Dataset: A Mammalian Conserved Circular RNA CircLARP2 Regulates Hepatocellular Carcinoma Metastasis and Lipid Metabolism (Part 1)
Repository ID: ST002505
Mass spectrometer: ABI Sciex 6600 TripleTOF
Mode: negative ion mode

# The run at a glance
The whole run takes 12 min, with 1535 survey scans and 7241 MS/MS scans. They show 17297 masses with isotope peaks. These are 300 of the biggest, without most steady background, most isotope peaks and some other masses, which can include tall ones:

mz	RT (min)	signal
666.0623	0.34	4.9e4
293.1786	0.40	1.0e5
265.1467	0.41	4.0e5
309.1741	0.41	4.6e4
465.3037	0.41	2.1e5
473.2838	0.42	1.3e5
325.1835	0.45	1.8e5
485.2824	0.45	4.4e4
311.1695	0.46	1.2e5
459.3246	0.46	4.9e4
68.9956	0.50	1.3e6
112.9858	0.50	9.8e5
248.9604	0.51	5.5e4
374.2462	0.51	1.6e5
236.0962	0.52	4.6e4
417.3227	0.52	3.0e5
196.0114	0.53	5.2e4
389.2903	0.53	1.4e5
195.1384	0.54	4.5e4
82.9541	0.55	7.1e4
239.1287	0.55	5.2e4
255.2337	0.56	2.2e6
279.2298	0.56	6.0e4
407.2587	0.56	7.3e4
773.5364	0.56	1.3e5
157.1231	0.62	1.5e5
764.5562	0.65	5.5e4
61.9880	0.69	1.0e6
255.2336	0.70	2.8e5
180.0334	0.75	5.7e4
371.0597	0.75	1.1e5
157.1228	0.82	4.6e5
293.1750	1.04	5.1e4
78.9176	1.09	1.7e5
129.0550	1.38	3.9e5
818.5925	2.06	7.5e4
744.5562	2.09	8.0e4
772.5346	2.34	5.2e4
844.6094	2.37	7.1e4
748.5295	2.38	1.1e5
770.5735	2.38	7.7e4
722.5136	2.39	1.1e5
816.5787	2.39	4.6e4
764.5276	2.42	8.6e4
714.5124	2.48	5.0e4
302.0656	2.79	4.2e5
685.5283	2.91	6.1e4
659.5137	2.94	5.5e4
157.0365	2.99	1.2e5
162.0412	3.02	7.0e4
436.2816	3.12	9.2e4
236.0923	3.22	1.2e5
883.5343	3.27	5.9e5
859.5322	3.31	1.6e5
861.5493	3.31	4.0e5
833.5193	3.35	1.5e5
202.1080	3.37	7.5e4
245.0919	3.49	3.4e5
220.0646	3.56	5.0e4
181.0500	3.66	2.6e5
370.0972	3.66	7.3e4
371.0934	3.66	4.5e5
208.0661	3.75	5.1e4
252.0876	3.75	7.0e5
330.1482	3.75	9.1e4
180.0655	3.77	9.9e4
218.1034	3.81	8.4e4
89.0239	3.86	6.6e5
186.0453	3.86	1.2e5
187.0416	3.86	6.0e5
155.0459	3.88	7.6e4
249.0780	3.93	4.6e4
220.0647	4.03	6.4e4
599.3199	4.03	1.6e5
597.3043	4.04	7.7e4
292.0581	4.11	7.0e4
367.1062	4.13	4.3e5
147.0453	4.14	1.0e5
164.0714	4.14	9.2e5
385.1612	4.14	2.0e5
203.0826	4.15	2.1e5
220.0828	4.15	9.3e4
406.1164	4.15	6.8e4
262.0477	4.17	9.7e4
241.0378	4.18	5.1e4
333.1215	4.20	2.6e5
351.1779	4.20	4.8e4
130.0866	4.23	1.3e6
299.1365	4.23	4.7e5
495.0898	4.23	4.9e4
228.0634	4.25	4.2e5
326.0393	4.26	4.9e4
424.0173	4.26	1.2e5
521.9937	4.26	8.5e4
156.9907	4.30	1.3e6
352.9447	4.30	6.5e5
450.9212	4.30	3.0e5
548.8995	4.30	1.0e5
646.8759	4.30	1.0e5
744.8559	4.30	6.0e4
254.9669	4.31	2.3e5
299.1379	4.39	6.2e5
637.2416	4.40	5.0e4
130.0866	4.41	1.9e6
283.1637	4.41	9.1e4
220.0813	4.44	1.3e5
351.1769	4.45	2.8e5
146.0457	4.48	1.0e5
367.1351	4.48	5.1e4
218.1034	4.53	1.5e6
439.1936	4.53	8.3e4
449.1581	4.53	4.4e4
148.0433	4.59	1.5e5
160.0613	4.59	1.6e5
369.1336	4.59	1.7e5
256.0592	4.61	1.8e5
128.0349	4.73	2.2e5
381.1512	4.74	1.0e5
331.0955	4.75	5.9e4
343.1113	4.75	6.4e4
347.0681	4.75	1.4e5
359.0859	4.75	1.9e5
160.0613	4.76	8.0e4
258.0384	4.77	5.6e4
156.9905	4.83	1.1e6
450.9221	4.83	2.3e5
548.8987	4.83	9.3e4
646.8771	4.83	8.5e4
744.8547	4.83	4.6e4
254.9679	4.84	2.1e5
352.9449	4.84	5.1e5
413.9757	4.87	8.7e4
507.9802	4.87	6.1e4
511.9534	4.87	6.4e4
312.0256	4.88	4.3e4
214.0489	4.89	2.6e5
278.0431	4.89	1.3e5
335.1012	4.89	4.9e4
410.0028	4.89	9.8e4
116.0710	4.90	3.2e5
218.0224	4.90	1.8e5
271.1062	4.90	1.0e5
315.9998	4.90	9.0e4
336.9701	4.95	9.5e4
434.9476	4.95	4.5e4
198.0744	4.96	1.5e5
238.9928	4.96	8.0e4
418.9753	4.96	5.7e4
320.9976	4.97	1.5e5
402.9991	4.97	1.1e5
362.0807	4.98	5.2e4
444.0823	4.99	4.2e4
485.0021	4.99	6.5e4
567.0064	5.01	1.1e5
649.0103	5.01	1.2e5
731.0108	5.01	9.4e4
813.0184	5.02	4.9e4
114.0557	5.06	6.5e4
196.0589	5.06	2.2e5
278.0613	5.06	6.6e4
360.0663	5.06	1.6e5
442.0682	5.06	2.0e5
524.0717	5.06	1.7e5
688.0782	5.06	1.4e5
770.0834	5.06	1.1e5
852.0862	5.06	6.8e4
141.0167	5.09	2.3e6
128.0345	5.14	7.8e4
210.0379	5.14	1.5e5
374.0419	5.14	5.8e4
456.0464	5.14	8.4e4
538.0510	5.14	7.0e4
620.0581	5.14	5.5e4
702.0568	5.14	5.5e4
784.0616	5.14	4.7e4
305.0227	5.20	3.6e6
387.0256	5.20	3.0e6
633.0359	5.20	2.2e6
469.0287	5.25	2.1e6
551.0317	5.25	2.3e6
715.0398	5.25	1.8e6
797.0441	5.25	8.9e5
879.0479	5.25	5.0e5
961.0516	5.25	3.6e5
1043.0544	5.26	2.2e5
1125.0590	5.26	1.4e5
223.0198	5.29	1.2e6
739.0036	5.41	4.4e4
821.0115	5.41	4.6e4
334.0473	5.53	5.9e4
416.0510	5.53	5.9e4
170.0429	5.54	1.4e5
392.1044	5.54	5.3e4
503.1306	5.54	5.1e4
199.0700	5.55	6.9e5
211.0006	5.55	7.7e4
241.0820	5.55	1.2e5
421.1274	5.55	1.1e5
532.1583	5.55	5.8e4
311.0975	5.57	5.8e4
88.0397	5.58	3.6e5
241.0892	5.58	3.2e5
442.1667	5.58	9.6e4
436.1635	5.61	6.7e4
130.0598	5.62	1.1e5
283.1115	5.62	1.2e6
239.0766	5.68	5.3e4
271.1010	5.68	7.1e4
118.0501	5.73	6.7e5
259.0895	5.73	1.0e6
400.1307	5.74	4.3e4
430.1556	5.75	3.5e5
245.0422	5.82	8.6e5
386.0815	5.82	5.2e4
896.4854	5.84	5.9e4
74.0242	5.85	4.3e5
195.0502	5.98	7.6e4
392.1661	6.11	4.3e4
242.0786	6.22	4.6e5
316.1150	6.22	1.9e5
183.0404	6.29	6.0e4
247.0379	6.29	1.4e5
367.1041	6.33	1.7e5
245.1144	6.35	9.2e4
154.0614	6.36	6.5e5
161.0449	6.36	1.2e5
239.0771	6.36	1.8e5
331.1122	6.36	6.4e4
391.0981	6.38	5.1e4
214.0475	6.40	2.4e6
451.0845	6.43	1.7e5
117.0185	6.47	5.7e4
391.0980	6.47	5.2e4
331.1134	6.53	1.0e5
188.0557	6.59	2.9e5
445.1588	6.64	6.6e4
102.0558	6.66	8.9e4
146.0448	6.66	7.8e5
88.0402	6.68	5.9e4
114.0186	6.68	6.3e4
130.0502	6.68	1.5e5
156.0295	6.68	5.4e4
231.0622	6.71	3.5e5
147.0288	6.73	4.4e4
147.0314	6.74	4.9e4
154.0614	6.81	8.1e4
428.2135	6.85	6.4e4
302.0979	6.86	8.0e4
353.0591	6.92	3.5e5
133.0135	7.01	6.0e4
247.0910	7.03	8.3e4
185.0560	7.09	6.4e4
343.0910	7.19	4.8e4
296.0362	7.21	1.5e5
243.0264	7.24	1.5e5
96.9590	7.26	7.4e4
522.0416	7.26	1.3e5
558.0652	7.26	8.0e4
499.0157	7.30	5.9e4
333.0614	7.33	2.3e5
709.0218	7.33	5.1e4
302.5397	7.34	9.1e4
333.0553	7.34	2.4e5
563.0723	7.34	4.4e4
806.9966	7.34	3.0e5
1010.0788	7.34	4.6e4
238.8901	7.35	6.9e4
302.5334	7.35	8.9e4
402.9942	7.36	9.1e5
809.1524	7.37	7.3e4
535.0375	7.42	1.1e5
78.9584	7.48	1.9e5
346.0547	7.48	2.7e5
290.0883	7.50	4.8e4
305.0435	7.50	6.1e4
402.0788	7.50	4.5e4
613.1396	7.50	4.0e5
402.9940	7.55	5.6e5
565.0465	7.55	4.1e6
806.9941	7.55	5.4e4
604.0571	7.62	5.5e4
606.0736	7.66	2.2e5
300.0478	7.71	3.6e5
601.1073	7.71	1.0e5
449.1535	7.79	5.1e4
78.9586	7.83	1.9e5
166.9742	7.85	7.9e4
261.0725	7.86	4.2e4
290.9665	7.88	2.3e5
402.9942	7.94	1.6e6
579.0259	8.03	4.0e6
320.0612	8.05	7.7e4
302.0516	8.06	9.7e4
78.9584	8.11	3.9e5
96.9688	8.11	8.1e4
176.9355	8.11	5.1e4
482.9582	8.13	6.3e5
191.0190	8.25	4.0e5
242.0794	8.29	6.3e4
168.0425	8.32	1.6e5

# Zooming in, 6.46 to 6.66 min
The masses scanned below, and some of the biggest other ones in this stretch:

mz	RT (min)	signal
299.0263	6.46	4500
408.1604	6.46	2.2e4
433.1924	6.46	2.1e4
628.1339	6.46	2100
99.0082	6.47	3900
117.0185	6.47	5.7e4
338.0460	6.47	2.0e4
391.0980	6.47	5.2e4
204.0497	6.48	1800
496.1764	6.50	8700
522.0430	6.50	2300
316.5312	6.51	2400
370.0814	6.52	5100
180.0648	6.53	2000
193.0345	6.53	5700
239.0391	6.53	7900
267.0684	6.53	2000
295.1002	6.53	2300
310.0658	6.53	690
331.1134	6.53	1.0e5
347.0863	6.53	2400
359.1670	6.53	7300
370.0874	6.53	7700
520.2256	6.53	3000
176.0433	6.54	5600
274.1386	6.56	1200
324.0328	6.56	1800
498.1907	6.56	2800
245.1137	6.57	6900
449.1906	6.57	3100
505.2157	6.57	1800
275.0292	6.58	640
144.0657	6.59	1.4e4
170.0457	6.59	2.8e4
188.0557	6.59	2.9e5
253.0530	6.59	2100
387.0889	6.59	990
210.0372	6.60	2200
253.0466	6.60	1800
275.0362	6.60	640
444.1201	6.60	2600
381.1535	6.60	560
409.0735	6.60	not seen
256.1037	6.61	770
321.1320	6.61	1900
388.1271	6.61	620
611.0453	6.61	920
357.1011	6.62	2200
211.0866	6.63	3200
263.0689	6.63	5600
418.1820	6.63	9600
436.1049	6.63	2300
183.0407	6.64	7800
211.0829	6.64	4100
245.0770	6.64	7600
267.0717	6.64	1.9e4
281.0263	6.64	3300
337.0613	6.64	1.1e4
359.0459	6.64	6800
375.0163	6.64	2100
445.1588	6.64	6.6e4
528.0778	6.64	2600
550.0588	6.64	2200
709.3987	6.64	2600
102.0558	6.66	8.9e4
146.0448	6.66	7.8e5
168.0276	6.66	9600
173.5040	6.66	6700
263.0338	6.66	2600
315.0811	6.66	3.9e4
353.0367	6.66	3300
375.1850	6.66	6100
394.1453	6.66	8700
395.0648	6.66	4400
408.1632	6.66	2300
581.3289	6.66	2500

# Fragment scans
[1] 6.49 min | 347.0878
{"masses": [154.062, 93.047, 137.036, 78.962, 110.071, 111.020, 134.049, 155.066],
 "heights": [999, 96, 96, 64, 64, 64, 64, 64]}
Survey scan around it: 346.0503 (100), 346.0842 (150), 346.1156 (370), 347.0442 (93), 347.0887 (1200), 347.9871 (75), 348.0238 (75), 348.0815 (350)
Not annotated.

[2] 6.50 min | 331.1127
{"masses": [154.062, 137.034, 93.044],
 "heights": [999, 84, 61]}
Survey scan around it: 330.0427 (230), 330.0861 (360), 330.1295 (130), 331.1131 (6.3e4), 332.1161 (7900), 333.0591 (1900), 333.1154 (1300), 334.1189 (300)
histidine, C6H9N3O2, [2M+Na-2H]-, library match (level 2). SMILES NC(Cc1cnc[nH]1)C(=O)O Isomers are not excluded.
Peak assignments:
- 93.044 C3H6N2Na-
- 154.062 C6H8N3O2-

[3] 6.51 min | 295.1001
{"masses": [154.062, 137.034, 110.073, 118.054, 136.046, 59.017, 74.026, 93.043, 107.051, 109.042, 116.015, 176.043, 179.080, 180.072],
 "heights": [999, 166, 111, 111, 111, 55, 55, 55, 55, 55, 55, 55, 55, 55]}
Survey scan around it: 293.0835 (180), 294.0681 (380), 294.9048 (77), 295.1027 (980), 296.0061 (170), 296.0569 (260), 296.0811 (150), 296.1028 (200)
By mass alone: 107.051 C7H7O-, 74.026 C2H4NO2-.

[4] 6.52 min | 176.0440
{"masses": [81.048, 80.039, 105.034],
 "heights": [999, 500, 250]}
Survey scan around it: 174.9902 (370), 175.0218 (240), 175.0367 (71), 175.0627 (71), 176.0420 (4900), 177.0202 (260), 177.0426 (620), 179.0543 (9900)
Composition C6H7N3NaO2-; not identified further. This ion alone may not settle the call. Some main peaks are unassigned, so the spectrum may be mixed.

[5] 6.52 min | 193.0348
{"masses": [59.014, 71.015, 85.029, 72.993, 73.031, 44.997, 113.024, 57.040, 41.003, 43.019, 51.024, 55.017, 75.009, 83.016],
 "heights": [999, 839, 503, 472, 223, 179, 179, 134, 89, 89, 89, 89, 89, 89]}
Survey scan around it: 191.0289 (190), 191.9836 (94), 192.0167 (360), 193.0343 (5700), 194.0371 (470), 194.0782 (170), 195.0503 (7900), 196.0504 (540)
Level 3: C6H10O7 | [M-H]- | 2,3,4,5-tetrahydroxy-6-oxohexanoic acid or isomer | O=CC(O)C(O)C(O)C(O)C(=O)O.
Peak assignments:
- 41.003 C2HO-
- 43.019 C2H3O-
- 44.997 CHO2-
- 51.024 C4H3-
- 59.014 C2H3O2-
- 72.993 C2HO3-
- 73.031 C3H5O2-
- 75.009 C2H3O3-
- 85.029 C4H5O2-
- 113.024 C5H5O3- (loss of CH4O4)

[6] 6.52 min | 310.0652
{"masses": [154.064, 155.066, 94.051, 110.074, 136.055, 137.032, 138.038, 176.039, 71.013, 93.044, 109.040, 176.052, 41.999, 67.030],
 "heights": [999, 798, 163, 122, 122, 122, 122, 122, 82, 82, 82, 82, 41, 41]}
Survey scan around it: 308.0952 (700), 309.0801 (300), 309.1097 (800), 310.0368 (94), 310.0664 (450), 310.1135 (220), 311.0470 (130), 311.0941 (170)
Best ion formula, uncertain: C10H11F3N3O5-. This ion alone may not settle the call.
Peak assignments:
- 41.999 CNO-
- 71.013 C3H3O2-
- 94.051 C2H8NO3-
- 109.040 C5H5N2O-
- 136.055 C8H7FN-
- 137.032 C4H4F3N2-
- 138.038 C4H6F2NO2-
- 154.064 C3H9FN3O3-
- 176.052 C7H8F2NO2-

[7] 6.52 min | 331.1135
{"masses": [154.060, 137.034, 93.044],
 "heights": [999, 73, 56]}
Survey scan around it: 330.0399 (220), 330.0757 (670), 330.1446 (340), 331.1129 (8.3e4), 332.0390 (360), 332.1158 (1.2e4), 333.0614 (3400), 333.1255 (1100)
Putatively histidine (C6H9N3O2, [2M+Na-2H]-): C(N)(Cc1cnc[nH]1)C(=O)O.
Peak assignments:
- 93.044 C3H6N2Na-
- 154.060 C4H9N3NaO2-

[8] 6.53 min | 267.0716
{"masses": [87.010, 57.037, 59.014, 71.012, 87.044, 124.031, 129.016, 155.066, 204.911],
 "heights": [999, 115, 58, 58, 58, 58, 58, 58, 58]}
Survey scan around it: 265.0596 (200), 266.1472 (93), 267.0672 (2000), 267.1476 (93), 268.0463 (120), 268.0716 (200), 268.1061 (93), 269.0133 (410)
Best ion formula, uncertain: C9H15O9-. This ion alone may not settle the call.
Peak assignments:
- 59.014 C2H3O2-
- 87.010 C3H3O3-

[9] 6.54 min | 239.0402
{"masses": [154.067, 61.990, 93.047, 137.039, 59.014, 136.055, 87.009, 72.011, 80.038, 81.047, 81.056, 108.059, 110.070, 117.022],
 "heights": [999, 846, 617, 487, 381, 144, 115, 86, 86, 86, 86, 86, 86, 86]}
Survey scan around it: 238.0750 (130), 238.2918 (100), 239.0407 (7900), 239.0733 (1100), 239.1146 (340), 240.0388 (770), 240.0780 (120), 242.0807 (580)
Comes out with scan 5, and together they fit one molecule, C6H10O7, as [M-H]- there and [M+HCOO]- here. So this ion is probably C7H11O9-.

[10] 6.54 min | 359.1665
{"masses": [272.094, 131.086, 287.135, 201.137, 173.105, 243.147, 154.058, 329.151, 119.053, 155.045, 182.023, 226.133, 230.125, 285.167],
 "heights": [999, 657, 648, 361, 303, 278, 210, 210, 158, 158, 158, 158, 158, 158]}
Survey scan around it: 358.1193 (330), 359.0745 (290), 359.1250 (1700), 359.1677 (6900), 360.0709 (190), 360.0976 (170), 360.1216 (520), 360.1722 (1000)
Neutral losses: C2H2O3 to 285.167, C5H7NO3 to 230.125. By mass alone: 131.086 C10H11-.

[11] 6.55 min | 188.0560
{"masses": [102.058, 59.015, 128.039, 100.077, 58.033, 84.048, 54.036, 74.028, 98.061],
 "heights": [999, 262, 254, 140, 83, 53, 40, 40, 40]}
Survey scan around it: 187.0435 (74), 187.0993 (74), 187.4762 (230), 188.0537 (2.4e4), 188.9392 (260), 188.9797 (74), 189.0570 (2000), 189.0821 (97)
Composition C7H10NO5-; not identified further. Some main peaks are unassigned, so the spectrum may be mixed.

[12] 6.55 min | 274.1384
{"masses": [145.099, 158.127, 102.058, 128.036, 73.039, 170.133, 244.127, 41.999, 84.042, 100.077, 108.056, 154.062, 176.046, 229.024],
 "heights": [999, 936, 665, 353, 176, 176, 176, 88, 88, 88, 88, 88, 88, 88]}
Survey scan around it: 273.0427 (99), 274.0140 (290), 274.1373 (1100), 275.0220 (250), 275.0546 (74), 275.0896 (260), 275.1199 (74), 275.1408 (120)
C11H20N3O5-; most likely C11H21N3O5 as [M-H]-. No structure assigned.

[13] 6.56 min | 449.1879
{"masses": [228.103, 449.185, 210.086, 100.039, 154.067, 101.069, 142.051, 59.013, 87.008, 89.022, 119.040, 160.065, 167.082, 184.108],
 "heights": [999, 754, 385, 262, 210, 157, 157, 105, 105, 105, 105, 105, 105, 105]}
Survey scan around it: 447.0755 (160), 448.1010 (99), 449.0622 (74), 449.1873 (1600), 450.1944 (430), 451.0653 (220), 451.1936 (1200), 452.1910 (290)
By mass alone: 87.008 C3H3O3-, 59.013 C2H3O2-.

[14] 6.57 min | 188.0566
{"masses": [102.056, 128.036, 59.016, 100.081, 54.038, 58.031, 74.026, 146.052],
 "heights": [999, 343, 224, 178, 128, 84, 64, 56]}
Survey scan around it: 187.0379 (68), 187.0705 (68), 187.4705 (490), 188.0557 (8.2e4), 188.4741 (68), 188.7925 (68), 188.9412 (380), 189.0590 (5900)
Best ion formula, uncertain: C7H10NO5-. This ion alone may not settle the call.
Peak assignments:
- 74.026 C2H4NO2-
- 102.056 C4H8NO2- (loss of C3H2O3)
- 128.036 C5H6NO3- (loss of C2H4O2)

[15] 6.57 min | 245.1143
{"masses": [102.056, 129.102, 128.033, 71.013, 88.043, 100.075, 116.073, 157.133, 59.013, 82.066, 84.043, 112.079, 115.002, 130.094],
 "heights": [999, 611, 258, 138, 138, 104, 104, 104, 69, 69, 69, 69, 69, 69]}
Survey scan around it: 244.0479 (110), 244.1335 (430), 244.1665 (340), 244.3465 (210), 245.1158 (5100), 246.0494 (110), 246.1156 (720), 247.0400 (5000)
C10H17N2O5-; most likely C10H18N2O5 as [M-H]-. No structure assigned.
Peak assignments:
- 59.013 C2H3O2-
- 71.013 C3H3O2-
- 82.066 C5H8N-
- 102.056 C4H8NO2-
- 116.073 C5H10NO2-
- 129.102 C6H13N2O-

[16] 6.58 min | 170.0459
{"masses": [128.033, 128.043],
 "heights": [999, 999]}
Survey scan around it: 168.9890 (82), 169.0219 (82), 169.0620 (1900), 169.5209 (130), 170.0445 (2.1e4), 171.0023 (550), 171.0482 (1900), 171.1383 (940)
Composition C7H8NO4-; not identified further. This scan alone may not settle the call. Some main peaks are unassigned, so the spectrum may be mixed.

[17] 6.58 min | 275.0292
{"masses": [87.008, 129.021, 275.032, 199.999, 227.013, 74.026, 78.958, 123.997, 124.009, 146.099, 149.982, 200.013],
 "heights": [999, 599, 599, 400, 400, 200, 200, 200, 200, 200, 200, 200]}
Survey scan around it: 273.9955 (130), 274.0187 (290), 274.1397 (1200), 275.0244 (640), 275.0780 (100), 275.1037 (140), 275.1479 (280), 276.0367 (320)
By mass alone: 87.008 C3H3O3-, 74.026 C2H4NO2-. Tentative formulas, best first: C12H7N2O6- 0.13.

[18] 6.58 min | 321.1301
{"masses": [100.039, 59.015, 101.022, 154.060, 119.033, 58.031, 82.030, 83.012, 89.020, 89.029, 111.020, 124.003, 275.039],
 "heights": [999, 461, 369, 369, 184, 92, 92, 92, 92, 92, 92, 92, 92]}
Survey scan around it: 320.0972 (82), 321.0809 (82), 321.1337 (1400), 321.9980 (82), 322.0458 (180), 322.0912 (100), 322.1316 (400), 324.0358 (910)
By mass alone: 82.030 C4H4NO-, 59.015 C2H3O2-.

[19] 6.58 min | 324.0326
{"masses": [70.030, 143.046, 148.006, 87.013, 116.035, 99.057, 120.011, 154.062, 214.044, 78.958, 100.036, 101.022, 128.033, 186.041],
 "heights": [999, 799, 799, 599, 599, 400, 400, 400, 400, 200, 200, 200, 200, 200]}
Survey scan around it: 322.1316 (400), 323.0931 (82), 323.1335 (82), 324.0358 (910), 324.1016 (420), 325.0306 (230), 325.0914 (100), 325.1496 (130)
By mass alone: 116.035 C4H6NO3-, 99.057 C4H7N2O-, 70.030 C3H4NO-.

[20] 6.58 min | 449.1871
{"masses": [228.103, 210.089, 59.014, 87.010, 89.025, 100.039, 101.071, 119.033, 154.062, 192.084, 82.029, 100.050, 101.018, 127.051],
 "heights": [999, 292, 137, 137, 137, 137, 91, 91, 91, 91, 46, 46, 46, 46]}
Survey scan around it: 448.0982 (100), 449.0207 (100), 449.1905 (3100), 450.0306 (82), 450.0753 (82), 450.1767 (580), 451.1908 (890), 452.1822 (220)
By mass alone: 101.071 C4H9N2O-, 87.010 C3H3O3-, 59.014 C2H3O2-. Tentative formulas, best first: C21H29N4O5S- 0.08.

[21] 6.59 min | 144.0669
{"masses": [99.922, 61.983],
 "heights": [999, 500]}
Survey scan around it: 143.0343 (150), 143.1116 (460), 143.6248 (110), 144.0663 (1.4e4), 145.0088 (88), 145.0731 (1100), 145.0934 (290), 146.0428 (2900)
Composition C6H10NO3-; not identified further. This scan alone may not settle the call. Some main peaks are unassigned, so the spectrum may be mixed.

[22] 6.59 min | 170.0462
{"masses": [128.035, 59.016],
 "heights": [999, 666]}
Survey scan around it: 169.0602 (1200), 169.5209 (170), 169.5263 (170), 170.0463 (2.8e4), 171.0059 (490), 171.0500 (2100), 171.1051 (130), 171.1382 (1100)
Composition C7H8NO4-; not identified further.
Peak assignments:
- 128.035 C5H6NO3- (loss of C2H2O)

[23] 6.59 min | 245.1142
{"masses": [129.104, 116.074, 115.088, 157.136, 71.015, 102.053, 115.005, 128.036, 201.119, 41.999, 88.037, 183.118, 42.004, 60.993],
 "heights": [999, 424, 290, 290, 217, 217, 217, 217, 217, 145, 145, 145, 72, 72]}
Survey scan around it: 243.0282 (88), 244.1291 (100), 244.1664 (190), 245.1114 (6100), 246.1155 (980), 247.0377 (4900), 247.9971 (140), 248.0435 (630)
C10H17N2O5-; most likely C10H18N2O5 as [M-H]-. No structure assigned.

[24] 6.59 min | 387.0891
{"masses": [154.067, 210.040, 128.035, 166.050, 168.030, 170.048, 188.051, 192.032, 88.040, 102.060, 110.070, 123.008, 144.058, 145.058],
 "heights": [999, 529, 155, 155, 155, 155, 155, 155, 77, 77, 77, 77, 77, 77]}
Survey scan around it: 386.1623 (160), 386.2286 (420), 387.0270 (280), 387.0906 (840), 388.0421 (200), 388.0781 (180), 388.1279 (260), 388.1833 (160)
By mass alone: 128.035 C5H6NO3-, 88.040 C3H6NO2-.

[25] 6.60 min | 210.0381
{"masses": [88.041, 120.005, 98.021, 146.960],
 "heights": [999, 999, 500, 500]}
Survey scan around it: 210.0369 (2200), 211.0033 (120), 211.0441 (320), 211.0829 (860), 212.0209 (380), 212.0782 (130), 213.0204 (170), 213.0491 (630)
Likely N-acetyl-dl-glutamic acid, CC(=O)NC(CCC(=O)O)C(=O)O (C7H11NO5, [M+Na-2H]-). This ion alone may not settle the call.
Peak assignments:
- 88.041 C3H6NO2-
- 98.021 C2H5NNaO2-

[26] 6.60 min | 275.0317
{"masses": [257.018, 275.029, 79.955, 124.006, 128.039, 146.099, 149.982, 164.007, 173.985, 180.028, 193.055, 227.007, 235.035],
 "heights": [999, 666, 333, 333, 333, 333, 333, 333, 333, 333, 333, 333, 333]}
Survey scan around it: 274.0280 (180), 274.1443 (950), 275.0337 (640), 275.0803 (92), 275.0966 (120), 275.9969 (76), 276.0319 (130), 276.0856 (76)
Composition C7H12N2NaO6S-; not identified further. This ion alone may not settle the call.

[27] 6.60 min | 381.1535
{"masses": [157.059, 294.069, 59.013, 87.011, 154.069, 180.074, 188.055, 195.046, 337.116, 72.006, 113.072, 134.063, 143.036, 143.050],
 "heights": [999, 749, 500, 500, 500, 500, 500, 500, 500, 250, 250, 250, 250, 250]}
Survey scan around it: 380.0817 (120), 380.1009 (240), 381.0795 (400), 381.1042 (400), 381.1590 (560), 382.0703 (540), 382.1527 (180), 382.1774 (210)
By mass alone: 113.072 C5H9N2O-, 59.013 C2H3O2-.

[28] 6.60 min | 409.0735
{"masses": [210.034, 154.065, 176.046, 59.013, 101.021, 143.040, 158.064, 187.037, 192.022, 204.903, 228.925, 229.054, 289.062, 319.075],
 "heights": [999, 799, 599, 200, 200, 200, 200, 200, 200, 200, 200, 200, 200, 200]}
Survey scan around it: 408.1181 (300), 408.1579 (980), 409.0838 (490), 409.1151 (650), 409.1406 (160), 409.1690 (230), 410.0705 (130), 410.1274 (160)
By mass alone: 59.013 C2H3O2-. Tentative formulas, best first: C14H21N2O8S2- 0.18.

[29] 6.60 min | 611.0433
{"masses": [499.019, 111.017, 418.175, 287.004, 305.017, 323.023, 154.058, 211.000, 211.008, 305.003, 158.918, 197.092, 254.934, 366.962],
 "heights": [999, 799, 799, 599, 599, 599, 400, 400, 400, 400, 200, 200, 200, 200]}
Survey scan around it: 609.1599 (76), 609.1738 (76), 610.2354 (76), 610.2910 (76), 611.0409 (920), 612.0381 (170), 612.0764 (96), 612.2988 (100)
Best ion formula, uncertain: C18H21N4O16P2-.
Peak assignments:
- 197.092 C9H13N2O3-

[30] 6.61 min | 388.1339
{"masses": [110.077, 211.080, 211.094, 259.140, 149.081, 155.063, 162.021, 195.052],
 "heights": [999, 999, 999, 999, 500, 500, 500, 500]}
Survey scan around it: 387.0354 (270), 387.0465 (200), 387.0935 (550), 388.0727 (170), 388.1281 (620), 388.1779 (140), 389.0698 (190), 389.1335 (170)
C13H21F3N3O7-; most likely C11H21N3O5 as [M+CF3COO]-. No structure assigned. This ion alone may not settle the call.
Peak assignments:
- 149.081 C6H13O4-
- 195.052 C6H11O7-
- 211.080 C8H13F2O4-

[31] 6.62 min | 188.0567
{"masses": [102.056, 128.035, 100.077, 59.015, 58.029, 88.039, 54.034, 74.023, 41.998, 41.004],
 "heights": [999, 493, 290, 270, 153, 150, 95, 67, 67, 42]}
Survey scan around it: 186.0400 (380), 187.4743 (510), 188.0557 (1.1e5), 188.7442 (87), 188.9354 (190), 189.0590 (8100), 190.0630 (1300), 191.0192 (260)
Appears at about the same time as scan 25, and the two masses fit one molecule, C7H11NO5, as [M+Na-2H]- there and [M-H]- here. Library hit: N-acetyl-dl-glutamic acid; C7H11NO5; [M-H]-; CC(O)=NC(CCC(=O)O)C(=O)O.
Peak assignments:
- 41.004 C2HO-
- 41.998 CNO-
- 54.034 C3H4N-
- 58.029 C2H4NO-
- 59.015 C2H3O2- acetate or sugar cross-ring ion
- 74.023 C2H4NO2- glycinate
- 100.077 C5H10NO- (loss of C2O4)
- 102.056 C4H8NO2- (loss of C3H2O3)
- 128.035 C5H6NO3- (loss of C2H4O2)

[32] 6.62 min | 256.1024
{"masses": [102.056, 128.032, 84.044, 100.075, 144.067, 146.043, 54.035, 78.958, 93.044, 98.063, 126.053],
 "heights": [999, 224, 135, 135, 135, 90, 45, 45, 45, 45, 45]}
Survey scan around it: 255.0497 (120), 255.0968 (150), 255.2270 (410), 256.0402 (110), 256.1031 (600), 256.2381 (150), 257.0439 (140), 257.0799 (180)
By mass alone: 144.067 C6H10NO3-, 102.056 C4H8NO2-. Tentative formulas, best first: C8H18NO8- 0.22; C12H18NO3S- 0.09.

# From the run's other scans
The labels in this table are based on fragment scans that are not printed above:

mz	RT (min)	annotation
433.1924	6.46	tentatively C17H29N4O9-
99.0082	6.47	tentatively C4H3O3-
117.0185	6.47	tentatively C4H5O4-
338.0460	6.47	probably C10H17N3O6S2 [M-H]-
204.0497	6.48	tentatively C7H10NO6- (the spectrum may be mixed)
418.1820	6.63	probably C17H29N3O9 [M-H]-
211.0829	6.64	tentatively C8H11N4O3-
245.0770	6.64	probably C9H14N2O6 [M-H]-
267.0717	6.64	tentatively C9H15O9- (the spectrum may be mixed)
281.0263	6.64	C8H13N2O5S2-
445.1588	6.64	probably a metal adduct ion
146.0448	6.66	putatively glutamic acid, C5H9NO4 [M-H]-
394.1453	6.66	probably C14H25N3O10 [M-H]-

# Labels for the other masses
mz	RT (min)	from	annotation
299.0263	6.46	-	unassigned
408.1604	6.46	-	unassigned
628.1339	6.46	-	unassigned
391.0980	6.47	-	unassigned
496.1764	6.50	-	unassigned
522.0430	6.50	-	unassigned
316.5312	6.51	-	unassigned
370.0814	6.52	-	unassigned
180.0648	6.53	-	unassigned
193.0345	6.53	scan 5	tentatively 2,3,4,5-tetrahydroxy-6-oxohexanoic acid or an isomer, C6H10O7 [M-H]-
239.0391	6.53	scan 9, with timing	probably [M+HCOO]- of the molecule that gives 193.0345 (tentatively 2,3,4,5-tetrahydroxy-6-oxohexanoic acid or an isomer)
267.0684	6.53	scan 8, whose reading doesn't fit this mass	unassigned
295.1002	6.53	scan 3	unassigned
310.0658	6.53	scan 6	tentatively C10H11F3N3O5-
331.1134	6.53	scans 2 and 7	putatively histidine, C6H9N3O2 [2M+Na-2H]-
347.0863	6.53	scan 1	unassigned
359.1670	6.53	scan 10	unassigned
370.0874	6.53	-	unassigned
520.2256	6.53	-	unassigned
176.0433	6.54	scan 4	probably C6H7N3NaO2- (the spectrum may be mixed)
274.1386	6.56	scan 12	probably C11H21N3O5 [M-H]-
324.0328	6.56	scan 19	unassigned
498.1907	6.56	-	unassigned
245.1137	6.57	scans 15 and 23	probably C10H18N2O5 [M-H]-
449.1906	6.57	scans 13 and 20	unassigned
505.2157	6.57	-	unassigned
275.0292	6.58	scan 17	unassigned
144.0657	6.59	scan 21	probably C6H10NO3- (the spectrum may be mixed)
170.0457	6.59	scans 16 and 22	probably C7H8NO4- (the spectrum may be mixed)
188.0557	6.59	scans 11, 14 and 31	putatively N-acetyl-dl-glutamic acid, C7H11NO5 [M-H]-
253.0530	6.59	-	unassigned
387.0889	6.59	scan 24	unassigned
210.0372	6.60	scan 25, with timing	probably [M+Na-2H]- of the molecule that gives 188.0557 (putatively N-acetyl-dl-glutamic acid)
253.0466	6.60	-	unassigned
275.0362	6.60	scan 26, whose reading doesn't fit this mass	unassigned
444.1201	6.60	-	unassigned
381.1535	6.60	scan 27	unassigned
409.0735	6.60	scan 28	unassigned
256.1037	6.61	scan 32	unassigned
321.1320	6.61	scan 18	unassigned
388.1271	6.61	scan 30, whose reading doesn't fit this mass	unassigned
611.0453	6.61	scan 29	tentatively C18H21N4O16P2-
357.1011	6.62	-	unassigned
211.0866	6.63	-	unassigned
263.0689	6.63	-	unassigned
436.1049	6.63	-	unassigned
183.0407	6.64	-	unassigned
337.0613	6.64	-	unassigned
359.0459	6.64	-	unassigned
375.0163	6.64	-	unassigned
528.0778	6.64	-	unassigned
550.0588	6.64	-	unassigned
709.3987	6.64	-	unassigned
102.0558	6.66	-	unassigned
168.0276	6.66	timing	probably [M+Na-2H]- of the molecule that gives 146.0448 (putatively glutamic acid)
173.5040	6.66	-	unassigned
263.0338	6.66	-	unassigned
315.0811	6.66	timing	probably [2M+Na-2H]- of the molecule that gives 146.0448 (putatively glutamic acid)
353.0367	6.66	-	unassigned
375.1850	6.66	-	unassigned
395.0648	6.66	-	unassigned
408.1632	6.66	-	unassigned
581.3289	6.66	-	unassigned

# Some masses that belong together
- At 6.53 min, 2 masses probably come from one molecule, tentatively 2,3,4,5-tetrahydroxy-6-oxohexanoic acid or an isomer (C6H10O7): 193.0345 [M-H]- and 239.0391 [M+HCOO]-.
- At 6.59 min, 2 masses probably come from one molecule, putatively N-acetyl-dl-glutamic acid (C7H11NO5): 188.0557 [M-H]- and 210.0372 [M+Na-2H]-.
- At 6.66 min, 3 masses probably come from one molecule, putatively glutamic acid (C5H9NO4): 146.0448 [M-H]-, 168.0276 [M+Na-2H]- and 315.0811 [2M+Na-2H]-.